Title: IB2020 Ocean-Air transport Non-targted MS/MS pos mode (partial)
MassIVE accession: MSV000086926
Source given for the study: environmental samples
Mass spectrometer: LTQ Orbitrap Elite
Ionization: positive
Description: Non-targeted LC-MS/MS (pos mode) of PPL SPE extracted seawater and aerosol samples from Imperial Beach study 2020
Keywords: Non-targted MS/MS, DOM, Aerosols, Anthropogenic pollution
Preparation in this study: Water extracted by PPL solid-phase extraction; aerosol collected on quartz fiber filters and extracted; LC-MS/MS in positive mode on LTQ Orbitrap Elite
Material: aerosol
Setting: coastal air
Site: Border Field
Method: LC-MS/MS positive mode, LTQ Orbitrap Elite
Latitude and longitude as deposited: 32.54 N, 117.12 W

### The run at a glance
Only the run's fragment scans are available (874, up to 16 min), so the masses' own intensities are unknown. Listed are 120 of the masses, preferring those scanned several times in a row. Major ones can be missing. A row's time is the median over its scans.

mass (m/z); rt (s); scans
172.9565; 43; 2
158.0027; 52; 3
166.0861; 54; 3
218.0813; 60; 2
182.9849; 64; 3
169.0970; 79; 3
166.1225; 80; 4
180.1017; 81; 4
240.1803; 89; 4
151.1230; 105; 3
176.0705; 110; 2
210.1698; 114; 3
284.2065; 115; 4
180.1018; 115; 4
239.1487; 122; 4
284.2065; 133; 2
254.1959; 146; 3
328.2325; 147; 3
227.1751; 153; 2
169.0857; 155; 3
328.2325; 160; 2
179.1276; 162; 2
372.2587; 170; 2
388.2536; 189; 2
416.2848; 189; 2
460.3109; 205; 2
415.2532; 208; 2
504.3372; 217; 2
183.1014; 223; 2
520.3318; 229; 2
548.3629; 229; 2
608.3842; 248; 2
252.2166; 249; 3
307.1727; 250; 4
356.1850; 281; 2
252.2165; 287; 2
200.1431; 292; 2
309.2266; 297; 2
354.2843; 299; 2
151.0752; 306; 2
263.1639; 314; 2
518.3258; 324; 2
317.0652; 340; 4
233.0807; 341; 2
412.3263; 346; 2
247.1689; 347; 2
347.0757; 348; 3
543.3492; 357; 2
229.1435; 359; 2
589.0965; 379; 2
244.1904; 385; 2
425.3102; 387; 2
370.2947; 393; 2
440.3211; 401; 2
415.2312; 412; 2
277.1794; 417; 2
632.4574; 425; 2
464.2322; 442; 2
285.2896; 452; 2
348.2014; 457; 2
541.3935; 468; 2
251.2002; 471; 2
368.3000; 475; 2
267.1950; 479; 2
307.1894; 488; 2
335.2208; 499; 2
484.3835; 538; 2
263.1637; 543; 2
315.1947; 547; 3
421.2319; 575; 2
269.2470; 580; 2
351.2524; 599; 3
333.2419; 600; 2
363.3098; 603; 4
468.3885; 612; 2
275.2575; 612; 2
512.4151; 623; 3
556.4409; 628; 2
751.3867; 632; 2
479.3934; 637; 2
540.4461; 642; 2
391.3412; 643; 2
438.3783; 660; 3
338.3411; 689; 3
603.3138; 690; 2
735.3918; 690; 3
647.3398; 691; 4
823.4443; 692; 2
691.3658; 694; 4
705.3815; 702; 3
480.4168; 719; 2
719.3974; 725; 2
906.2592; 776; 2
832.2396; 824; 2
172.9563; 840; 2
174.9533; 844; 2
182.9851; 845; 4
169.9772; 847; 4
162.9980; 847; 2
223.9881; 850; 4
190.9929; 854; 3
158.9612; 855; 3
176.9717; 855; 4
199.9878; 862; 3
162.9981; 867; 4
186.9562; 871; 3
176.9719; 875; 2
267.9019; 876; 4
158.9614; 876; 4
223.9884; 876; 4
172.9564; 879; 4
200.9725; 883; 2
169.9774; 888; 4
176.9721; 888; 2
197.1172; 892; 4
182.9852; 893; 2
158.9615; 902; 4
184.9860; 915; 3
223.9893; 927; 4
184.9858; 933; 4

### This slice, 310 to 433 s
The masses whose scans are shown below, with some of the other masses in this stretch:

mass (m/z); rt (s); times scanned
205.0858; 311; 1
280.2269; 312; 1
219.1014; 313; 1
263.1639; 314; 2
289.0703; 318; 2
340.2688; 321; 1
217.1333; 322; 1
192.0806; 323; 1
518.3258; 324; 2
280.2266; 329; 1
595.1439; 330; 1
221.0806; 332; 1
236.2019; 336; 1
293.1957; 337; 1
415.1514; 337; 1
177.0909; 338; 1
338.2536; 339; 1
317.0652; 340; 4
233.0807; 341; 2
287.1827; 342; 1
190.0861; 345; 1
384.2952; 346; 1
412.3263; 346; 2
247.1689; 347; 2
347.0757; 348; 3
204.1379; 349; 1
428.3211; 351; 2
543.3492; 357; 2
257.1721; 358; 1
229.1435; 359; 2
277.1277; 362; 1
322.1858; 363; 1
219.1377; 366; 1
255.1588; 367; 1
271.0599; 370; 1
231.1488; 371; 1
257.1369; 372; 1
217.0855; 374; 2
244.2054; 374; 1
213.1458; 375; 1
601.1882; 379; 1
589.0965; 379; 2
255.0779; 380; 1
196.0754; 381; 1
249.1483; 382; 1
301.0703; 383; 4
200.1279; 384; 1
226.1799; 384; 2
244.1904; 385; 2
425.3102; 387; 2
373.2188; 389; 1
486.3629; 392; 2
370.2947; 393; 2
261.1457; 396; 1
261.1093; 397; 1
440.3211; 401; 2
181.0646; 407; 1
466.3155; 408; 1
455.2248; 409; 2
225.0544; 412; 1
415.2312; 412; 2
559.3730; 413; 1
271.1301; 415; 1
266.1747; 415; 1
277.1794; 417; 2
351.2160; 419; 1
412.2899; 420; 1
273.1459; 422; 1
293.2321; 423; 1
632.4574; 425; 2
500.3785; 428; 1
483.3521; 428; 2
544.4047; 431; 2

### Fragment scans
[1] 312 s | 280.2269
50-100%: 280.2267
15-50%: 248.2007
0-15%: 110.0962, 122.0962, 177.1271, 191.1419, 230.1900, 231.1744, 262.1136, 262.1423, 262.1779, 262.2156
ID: Ion C17H30NO2+, likely [M+H]+ of C17H29NO2; structure open.
Peaks:
  110.0962 C7H12N+
  177.1271 C12H17O+
  230.1900 C16H24N+
  248.2007 C16H26NO+ (CH4O lost)
  262.2156 C17H28NO+ (H2O lost)
  280.2267 C17H30NO2+ precursor

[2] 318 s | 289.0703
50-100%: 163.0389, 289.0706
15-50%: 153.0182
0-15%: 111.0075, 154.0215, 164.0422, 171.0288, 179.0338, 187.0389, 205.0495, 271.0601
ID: Putatively Eriodictyol (C15H12O6, [M+H]+): O=C1CC(c2ccc(O)c(O)c2)Oc2cc(O)cc(O)c21 The isomer 3-(3,4-Dihydroxyphenyl)-1-(2,4,6-trihydroxyphenyl)prop-2-en-1-one (O=C(C=Cc1ccc(O)c(O)c1)c1c(O)cc(O)cc1O) fits about as well.
Peaks:
  111.0075 C5H3O3+
  153.0182 C7H5O4+
  163.0389 C9H7O3+
  171.0288 C7H7O5+
  179.0338 C9H7O4+
  187.0389 C11H7O3+
  205.0495 C11H9O4+ (C4H4O2 lost)
  271.0601 C15H11O5+ (H2O lost)
  289.0706 C15H13O6+ precursor

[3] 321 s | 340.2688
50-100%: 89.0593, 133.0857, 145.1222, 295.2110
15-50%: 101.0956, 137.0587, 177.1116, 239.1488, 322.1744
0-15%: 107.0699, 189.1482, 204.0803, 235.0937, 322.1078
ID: Ion C16H38NO6+, likely [M+NH4]+ of C16H34O6; structure open. Likely class: Organooxygen compounds.
Peaks:
  89.0593 C4H9O2+
  101.0956 C6H13O+
  107.0699 C4H11O3+
  133.0857 C6H13O3+
  137.0587 C8H9O2+
  145.1222 C8H17O2+
  177.1116 C8H17O4+
  239.1488 C10H23O6+
  295.2110 C14H31O6+ (C2H7N lost)
Possible structures for C16H34O6 [M+NH4]+ (probability):
  CCCCOCCOCCOCCOCCOCCOCC, p=0.08
  2-[2-[2-[2-(2-hexoxyethoxy)ethoxy]ethoxy]ethoxy]ethanol, CCCCCCOCCOCCOCCOCCOCCO, p=0.08
  none of these, p=0.84

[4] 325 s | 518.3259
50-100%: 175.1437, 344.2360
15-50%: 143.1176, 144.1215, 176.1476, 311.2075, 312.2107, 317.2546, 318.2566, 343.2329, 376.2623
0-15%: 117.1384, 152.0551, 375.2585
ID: Low-mass fragments fit 143.1176 C7H15N2O+, 117.1384 C6H17N2+. No confident formula. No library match.

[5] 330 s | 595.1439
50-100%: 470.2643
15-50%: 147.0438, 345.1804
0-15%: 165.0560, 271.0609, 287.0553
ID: Tentative composition C30H27O13+. Some main peaks are unassigned, so the spectrum may be mixed.

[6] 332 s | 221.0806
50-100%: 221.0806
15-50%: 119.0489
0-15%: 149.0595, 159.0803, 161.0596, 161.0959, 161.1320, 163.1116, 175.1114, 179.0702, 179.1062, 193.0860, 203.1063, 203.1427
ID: The ion is C12H13O4+.
Peaks:
  119.0489 C8H7O+
  149.0595 C9H9O2+ (C3H4O2 lost)
  159.0803 C11H11O+ (CH2O3 lost)
  161.0596 C10H9O2+ (C2H4O2 lost)
  179.0702 C10H11O3+ (C2H2O lost)
  193.0860 C11H13O3+ (CO lost)
  221.0806 C12H13O4+ precursor

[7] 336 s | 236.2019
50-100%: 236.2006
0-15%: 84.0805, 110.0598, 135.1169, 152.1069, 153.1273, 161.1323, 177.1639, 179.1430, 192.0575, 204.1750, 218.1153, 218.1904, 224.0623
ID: Mass differences fit H2O to 218.1904, CH4O to 204.1750. Low-mass fragments fit 161.1323 C12H17+, 153.1273 C10H17O+, 152.1069 C9H14NO+, 135.1169 C10H15+, 110.0598 C6H8NO+, 84.0805 C5H10N+. No confident formula. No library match.

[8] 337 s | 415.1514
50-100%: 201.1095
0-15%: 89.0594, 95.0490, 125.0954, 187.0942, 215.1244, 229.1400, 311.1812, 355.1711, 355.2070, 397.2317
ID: Ranked ion formulas (unconfirmed): C24H24NaO5+ 0.20. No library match.

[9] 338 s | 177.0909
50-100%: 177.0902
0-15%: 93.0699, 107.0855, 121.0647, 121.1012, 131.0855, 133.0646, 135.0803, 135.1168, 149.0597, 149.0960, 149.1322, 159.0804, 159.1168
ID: The ion is C11H13O2+.
Peaks:
  93.0699 C7H9+ (C4H4O2 lost)
  107.0855 C8H11+ (C3H2O2 lost)
  121.0647 C8H9O+ (C3H4O lost)
  121.1012 C9H13+ (C2O2 lost)
  131.0855 C10H11+ (CH2O2 lost)
  133.0646 C9H9O+ (C2H4O lost)
  135.0803 C9H11O+ (C2H2O lost)
  149.0597 C9H9O2+ (C2H4 lost)
  149.0960 C10H13O+ (CO lost)
  159.0804 C11H11O+ (H2O lost)
  177.0902 C11H13O2+ precursor

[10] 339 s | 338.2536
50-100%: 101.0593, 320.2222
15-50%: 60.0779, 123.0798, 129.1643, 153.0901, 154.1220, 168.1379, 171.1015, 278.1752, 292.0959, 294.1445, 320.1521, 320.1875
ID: Tentative composition C16H36NO6+. This ion alone may not settle the call.

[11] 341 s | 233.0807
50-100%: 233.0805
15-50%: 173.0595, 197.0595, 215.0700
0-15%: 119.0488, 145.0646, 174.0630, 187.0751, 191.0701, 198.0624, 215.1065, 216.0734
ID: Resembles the [M+H-H2O]+ spectrum of 8-hydroxy-3-(4-oxopentyl)-3,4-dihydroisochromen-1-one (CC(=O)CCCC1Cc2cccc(O)c2C(=O)O1, m/z 231.1016); the precursor differs by +O -CH2. That gives C13H13O4+. Treat the relationship as a lead only.
Peaks:
  145.0646 C10H9O+ (C3H4O3 lost)
  173.0595 C11H9O2+ (C2H4O2 lost)
  187.0751 C12H11O2+ (CH2O2 lost)
  191.0701 C11H11O3+ (C2H2O lost)
  197.0595 C13H9O2+ (2 H2O lost)
  215.0700 C13H11O3+ (H2O lost)
  233.0805 C13H13O4+ precursor

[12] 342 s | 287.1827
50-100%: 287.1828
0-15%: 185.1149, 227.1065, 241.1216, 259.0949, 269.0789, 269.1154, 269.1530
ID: Tentative composition C13H28NaO5+. This ion alone may not settle the call.

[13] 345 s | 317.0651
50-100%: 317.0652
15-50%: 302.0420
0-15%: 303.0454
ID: The ion is C16H13O7+. Likely class: Flavonoids.
Peaks:
  302.0420 C15H10O7+•
  317.0652 C16H13O7+ precursor

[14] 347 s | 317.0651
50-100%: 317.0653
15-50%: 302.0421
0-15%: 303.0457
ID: The ion is C16H13O7+.
Peaks:
  302.0421 C15H10O7+•
  317.0653 C16H13O7+ precursor

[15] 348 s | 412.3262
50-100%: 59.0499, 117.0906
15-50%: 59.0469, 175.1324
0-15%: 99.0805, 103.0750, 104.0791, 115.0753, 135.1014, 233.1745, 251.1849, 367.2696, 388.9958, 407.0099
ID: Ion C20H46NO7+, likely [M+NH4]+ of C20H42O7; structure open.
Peaks:
  59.0499 C3H7O+
  103.0750 C5H11O2+
  115.0753 C6H11O2+
  117.0906 C6H13O2+
  135.1014 C6H15O3+
  175.1324 C9H19O3+
  251.1849 C12H27O5+
Possible structures for C20H42O7 [M+NH4]+ (probability):
  CCOC(C)COC(C)COC(C)COC(C)COC(C)COC(C)CO, p=0.34
  CCOCC(C)OCC(C)OCC(C)OCC(C)OCC(C)OCC(C)O, p=0.25
  none of these, p=0.41

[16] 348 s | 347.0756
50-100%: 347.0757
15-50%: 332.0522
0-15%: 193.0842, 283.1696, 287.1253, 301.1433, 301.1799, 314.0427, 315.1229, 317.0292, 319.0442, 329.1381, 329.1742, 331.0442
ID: Ion C17H15O8+, likely [M+H]+ of C17H14O8; structure open.
Peaks:
  317.0292 C15H9O8+ (C2H6 lost)
  331.0442 C16H11O8+ (CH4 lost)
  332.0522 C16H12O8+•
  347.0757 C17H15O8+ precursor
Possible structures for C17H14O8 [M+H]+ (probability):
  Axillarin, COc1c(O)cc2oc(-c3ccc(O)c(O)c3)c(OC)c(=O)c2c1O, p=0.14
  3',4',5,7-Tetrahydroxy-3,8-dimethoxyflavone, COc1c(-c2ccc(O)c(O)c2)oc2c(OC)c(O)cc(O)c2c1=O, p=0.05
  none of these, p=0.81

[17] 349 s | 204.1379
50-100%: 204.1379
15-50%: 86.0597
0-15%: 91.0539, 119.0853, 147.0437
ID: The ion is C13H18NO+.
Peaks:
  86.0597 C4H8NO+
  91.0539 C7H7+
  119.0853 C9H11+ (C4H7NO lost)
  204.1379 C13H18NO+ precursor
Possible structures for C13H19NO2 [M+H-H2O]+ (probability):
  4-(1-phenylpropan-2-ylamino)butanoic acid, CC(Cc1ccccc1)NCCCC(=O)O (in silico), p=0.11
  none of these, p=0.89

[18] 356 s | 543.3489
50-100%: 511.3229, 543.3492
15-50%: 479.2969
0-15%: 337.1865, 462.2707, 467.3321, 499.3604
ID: Mass differences fit CH4O to 511.3229. No confident formula. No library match.

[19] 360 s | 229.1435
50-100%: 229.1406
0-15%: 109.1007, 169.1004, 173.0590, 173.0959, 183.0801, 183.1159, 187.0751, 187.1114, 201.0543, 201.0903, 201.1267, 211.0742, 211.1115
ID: Low-mass fragments fit 169.1004 C13H13+, 109.1007 C8H13+. No confident formula. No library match.

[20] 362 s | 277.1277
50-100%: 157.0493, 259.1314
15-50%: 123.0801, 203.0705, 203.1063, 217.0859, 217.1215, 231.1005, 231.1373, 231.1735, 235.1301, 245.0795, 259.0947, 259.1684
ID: Tentatively Triethyl citrate, CCOC(=O)CC(O)(CC(=O)OCC)C(=O)OCC (C12H20O7, [M+H]+).

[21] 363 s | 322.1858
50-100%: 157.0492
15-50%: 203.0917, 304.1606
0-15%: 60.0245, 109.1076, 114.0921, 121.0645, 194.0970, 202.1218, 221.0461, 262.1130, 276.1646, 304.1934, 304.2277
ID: Tentative composition C14H28NO7+. The call may need more than this one scan.
Peaks:
  121.0645 C8H9O+
  157.0492 C7H9O4+
  202.1218 C13H16NO+
  203.0917 C9H15O5+

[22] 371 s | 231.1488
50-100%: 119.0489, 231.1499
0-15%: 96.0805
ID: Ion C14H19N2O+, likely [M+H]+ of C14H18N2O; structure open.
Peaks:
  96.0805 C6H10N+
  119.0489 C8H7O+
  231.1499 C14H19N2O+ precursor

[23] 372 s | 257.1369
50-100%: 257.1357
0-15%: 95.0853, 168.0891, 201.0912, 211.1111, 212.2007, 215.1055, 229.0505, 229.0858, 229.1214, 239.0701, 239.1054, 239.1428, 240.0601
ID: Mass differences fit C6H10O5 to 95.0853. Low-mass fragments fit 95.0853 C7H11+. No confident formula. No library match.

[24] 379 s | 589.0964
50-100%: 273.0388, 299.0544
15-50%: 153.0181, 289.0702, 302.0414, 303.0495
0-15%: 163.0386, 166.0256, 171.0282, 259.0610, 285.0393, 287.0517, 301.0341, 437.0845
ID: Ion C30H21O13+, likely [M+H]+ of C30H20O13; structure open.
Peaks:
  153.0181 C7H5O4+
  163.0386 C9H7O3+
  171.0282 C7H7O5+
  273.0388 C14H9O6+
  285.0393 C15H9O6+
  289.0702 C15H13O6+
  299.0544 C16H11O6+
  301.0341 C15H9O7+
  302.0414 C15H10O7+•
  303.0495 C15H11O7+

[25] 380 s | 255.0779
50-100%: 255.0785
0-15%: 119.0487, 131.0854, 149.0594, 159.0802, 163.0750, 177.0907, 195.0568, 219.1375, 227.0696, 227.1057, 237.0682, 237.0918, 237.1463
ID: Likely calcium adduct ion: CaC10H17NO4+.

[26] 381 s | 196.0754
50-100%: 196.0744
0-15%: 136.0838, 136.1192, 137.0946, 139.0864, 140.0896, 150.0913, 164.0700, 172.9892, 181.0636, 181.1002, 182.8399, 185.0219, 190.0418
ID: No confident formula. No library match.

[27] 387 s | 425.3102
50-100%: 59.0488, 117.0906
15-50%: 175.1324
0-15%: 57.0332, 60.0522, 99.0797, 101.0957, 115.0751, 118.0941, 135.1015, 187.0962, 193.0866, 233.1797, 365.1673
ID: [M+H]+ of C21H44O8. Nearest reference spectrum PPG (7), CC(O)COC(C)COC(C)COC(C)COC(C)COC(C)COC(C)CO; the fit is partial, so an isomer is as likely.
Peaks:
  57.0332 C3H5O+
  59.0488 C3H7O+
  115.0751 C6H11O2+
  117.0906 C6H13O2+
  175.1324 C9H19O3+

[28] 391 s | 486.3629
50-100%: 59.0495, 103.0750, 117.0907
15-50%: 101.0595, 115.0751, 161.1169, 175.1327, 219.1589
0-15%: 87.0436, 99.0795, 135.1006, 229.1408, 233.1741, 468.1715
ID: Ion C23H52NO9+, likely [M+NH4]+ of C23H48O9; structure open.
Peaks:
  59.0495 C3H7O+
  87.0436 C4H7O2+
  99.0795 C6H11O+
  101.0595 C5H9O2+
  103.0750 C5H11O2+
  115.0751 C6H11O2+
  117.0907 C6H13O2+
  135.1006 C6H15O3+
  161.1169 C8H17O3+
  175.1327 C9H19O3+
  219.1589 C11H23O4+
  233.1741 C12H25O4+
Possible structures for C23H48O9 [M+NH4]+ (probability):
  CC(O)COC(C)COC(C)COC(C)COC(C)COC(C)COC(C)COCCO (in silico), p=0.09
  CC(CO)OCC(C)OCC(C)OCC(C)OCC(C)OCC(C)OCC(C)OCCO (in silico), p=0.03
  none of these, p=0.88

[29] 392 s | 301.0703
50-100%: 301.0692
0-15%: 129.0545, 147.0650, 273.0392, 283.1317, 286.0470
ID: The ion is C16H13O6+.
Peaks:
  273.0392 C14H9O6+ (C2H4 lost)
  286.0470 C15H10O6+•
  301.0692 C16H13O6+ precursor

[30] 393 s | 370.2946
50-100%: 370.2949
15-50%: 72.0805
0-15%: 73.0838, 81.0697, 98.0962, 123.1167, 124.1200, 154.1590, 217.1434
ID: Level 3: C21H39NO4 | [M+H]+ | Methyl 1,2,2,6,6-pentamethyl-4-piperidinyl sebacate or isomer | COC(=O)CCCCCCCCC(=O)OC1CC(C)(C)N(C)C(C)(C)C1.
Peaks:
  72.0805 C4H10N+
  81.0697 C6H9+
  98.0962 C6H12N+
  123.1167 C9H15+
  154.1590 C10H20N+
  370.2949 C21H40NO4+ precursor

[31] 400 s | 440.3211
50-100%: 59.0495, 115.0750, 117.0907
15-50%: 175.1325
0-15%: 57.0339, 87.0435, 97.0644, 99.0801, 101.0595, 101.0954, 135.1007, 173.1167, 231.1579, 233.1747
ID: Ion C21H46NO8+, likely [M+NH4]+ of C21H42O8; structure open.
Peaks:
  59.0495 C3H7O+
  87.0435 C4H7O2+
  97.0644 C6H9O+
  99.0801 C6H11O+
  101.0595 C5H9O2+
  101.0954 C6H13O+
  115.0750 C6H11O2+
  117.0907 C6H13O2+
  135.1007 C6H15O3+
  173.1167 C9H17O3+
  175.1325 C9H19O3+
  233.1747 C12H25O4+
Possible structures for C21H42O8 [M+NH4]+ (probability):
  CC(O)COC(C)COC(C)COC(C)COC(C)COC(C)COCC1CO1 (in silico), p=0.10
  CC(=O)COC(C)COC(C)COC(C)COC(C)COC(C)COC(C)CO (in silico), p=0.03
  none of these, p=0.87

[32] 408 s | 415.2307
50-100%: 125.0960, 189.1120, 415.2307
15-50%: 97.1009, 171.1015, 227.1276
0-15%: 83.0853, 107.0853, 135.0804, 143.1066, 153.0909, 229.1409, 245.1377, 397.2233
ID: The ion is C21H35O8+.
Peaks:
  83.0853 C6H11+
  97.1009 C7H13+
  107.0853 C8H11+
  125.0960 C8H13O+
  135.0804 C9H11O+
  143.1066 C8H15O2+
  153.0909 C9H13O2+
  171.1015 C9H15O3+
  189.1120 C9H17O4+
  227.1276 C12H19O4+
  245.1377 C12H21O5+
  415.2307 C21H35O8+ precursor

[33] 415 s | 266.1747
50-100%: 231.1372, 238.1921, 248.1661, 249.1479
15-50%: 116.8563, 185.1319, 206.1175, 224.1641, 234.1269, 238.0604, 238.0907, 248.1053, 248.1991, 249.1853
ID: The ion is C15H24NO3+.

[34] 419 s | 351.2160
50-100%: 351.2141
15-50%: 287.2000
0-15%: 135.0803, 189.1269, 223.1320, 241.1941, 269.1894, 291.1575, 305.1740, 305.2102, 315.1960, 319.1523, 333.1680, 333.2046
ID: Ion C20H31O5+, likely [M+H]+ of C20H30O5; structure open.
Peaks:
  135.0803 C9H11O+
  189.1269 C13H17O+
  223.1320 C13H19O3+
  241.1941 C18H25+
  269.1894 C19H25O+
  287.2000 C19H27O2+ (CH2O2 + H2O lost)
  291.1575 C17H23O4+ (C3H8O lost)
  305.1740 C18H25O4+ (C2H6O lost)
  305.2102 C19H29O3+ (CH2O2 lost)
  333.2046 C20H29O4+ (H2O lost)
  351.2141 C20H31O5+ precursor

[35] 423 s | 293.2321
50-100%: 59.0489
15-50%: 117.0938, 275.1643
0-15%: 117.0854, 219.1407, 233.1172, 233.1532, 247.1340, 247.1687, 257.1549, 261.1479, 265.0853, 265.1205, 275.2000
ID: Ion C15H33O5+, likely [M+H]+ of C15H32O5; structure open.
Peaks:
  59.0489 C3H7O+
Possible structures for C15H32O5 [M+H]+ (probability):
  CC(O)COC(C)COC(C)COC(C)COC(C)C, p=0.12
  CC(C)OC(C)COC(C)COC(C)COC(C)CO, p=0.05
  none of these, p=0.83

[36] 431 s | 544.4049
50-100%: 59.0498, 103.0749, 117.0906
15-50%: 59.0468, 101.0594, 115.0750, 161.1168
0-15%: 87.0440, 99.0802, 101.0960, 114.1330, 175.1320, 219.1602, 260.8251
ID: Ion C26H58NO10+, likely [M+NH4]+ of C26H54O10; structure open.
Peaks:
  59.0498 C3H7O+
  87.0440 C4H7O2+
  99.0802 C6H11O+
  101.0594 C5H9O2+
  101.0960 C6H13O+
  103.0749 C5H11O2+
  115.0750 C6H11O2+
  117.0906 C6H13O2+
  161.1168 C8H17O3+
  175.1320 C9H19O3+

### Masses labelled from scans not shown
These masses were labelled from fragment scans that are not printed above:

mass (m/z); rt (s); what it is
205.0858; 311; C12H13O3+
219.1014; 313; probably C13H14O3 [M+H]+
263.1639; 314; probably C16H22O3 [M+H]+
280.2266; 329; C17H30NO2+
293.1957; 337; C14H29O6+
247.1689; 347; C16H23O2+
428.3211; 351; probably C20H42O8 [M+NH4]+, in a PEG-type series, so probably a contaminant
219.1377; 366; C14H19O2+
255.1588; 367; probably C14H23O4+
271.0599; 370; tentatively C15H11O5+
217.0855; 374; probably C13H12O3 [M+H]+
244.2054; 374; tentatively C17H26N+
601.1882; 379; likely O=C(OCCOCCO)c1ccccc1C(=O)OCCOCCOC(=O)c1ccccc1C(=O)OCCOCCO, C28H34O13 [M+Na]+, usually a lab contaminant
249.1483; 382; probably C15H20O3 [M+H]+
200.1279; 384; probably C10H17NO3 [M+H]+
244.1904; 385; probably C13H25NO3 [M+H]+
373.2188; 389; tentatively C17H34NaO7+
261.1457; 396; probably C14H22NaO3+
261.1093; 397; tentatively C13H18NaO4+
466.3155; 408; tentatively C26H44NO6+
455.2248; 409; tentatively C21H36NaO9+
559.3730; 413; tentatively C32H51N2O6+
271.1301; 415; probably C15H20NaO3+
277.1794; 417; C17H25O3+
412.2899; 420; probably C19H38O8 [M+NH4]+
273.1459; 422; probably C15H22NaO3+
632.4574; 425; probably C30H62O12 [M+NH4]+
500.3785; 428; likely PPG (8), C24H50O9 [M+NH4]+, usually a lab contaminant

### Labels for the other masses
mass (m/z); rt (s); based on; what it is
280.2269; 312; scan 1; probably C17H29NO2 [M+H]+
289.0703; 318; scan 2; putatively Eriodictyol or an isomer, C15H12O6 [M+H]+
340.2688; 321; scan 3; probably C16H34O6 [M+NH4]+, in a PEG-type series, so probably a contaminant
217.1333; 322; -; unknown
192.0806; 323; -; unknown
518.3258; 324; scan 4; unknown
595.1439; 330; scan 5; tentatively C30H27O13+ (the spectrum may be mixed)
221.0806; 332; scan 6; C12H13O4+
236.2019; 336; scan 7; unknown
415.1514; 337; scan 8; unknown
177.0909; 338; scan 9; C11H13O2+
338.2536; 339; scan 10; tentatively C16H36NO6+
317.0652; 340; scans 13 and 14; C16H13O7+
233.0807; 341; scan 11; C13H13O4+
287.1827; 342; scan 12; tentatively C13H28NaO5+
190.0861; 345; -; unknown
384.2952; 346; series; probably a PEG-type polymer or detergent, in a series 44.026 Da apart in neutral mass
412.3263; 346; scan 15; probably C20H42O7 [M+NH4]+
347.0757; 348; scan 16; probably C17H14O8 [M+H]+
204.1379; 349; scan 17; C13H18NO+
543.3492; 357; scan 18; unknown
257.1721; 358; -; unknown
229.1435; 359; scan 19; unknown
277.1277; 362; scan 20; tentatively Triethyl citrate, C12H20O7 [M+H]+, usually a lab contaminant
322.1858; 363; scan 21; tentatively C14H28NO7+
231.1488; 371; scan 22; probably C14H18N2O [M+H]+
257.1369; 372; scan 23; unknown
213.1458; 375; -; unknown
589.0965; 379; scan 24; probably C30H20O13 [M+H]+
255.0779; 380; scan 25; probably a calcium adduct ion
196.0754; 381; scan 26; unknown
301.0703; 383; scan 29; C16H13O6+
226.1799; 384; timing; probably [M+H-H2O]+ of the molecule that gives 244.1904 (C13H25NO3)
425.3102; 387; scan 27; tentatively PPG (7) or an isomer, C21H44O8 [M+H]+, usually a lab contaminant
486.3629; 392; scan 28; probably C23H48O9 [M+NH4]+
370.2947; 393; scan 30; tentatively Methyl 1,2,2,6,6-pentamethyl-4-piperidinyl sebacate or an isomer, C21H39NO4 [M+H]+, usually a lab contaminant
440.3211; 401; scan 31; probably C21H42O8 [M+NH4]+
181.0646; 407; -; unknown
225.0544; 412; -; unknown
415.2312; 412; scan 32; C21H35O8+
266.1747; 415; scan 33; probably C15H24NO3+
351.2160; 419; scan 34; probably C20H30O5 [M+H]+
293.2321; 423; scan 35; probably C15H32O5 [M+H]+
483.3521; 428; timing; probably [M+H]+ of the molecule that gives 500.3785 (likely PPG (8)), usually a lab contaminant
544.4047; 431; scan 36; probably C26H54O10 [M+NH4]+

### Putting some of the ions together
- At 385 s, 2 masses probably come from one molecule, C13H25NO3: 244.1904 [M+H]+ and 226.1799 [M+H-H2O]+.
- At 428 s, 2 masses probably come from one molecule, likely PPG (8) (C24H50O9), usually a lab contaminant: 500.3785 [M+NH4]+ and 483.3521 [M+H]+.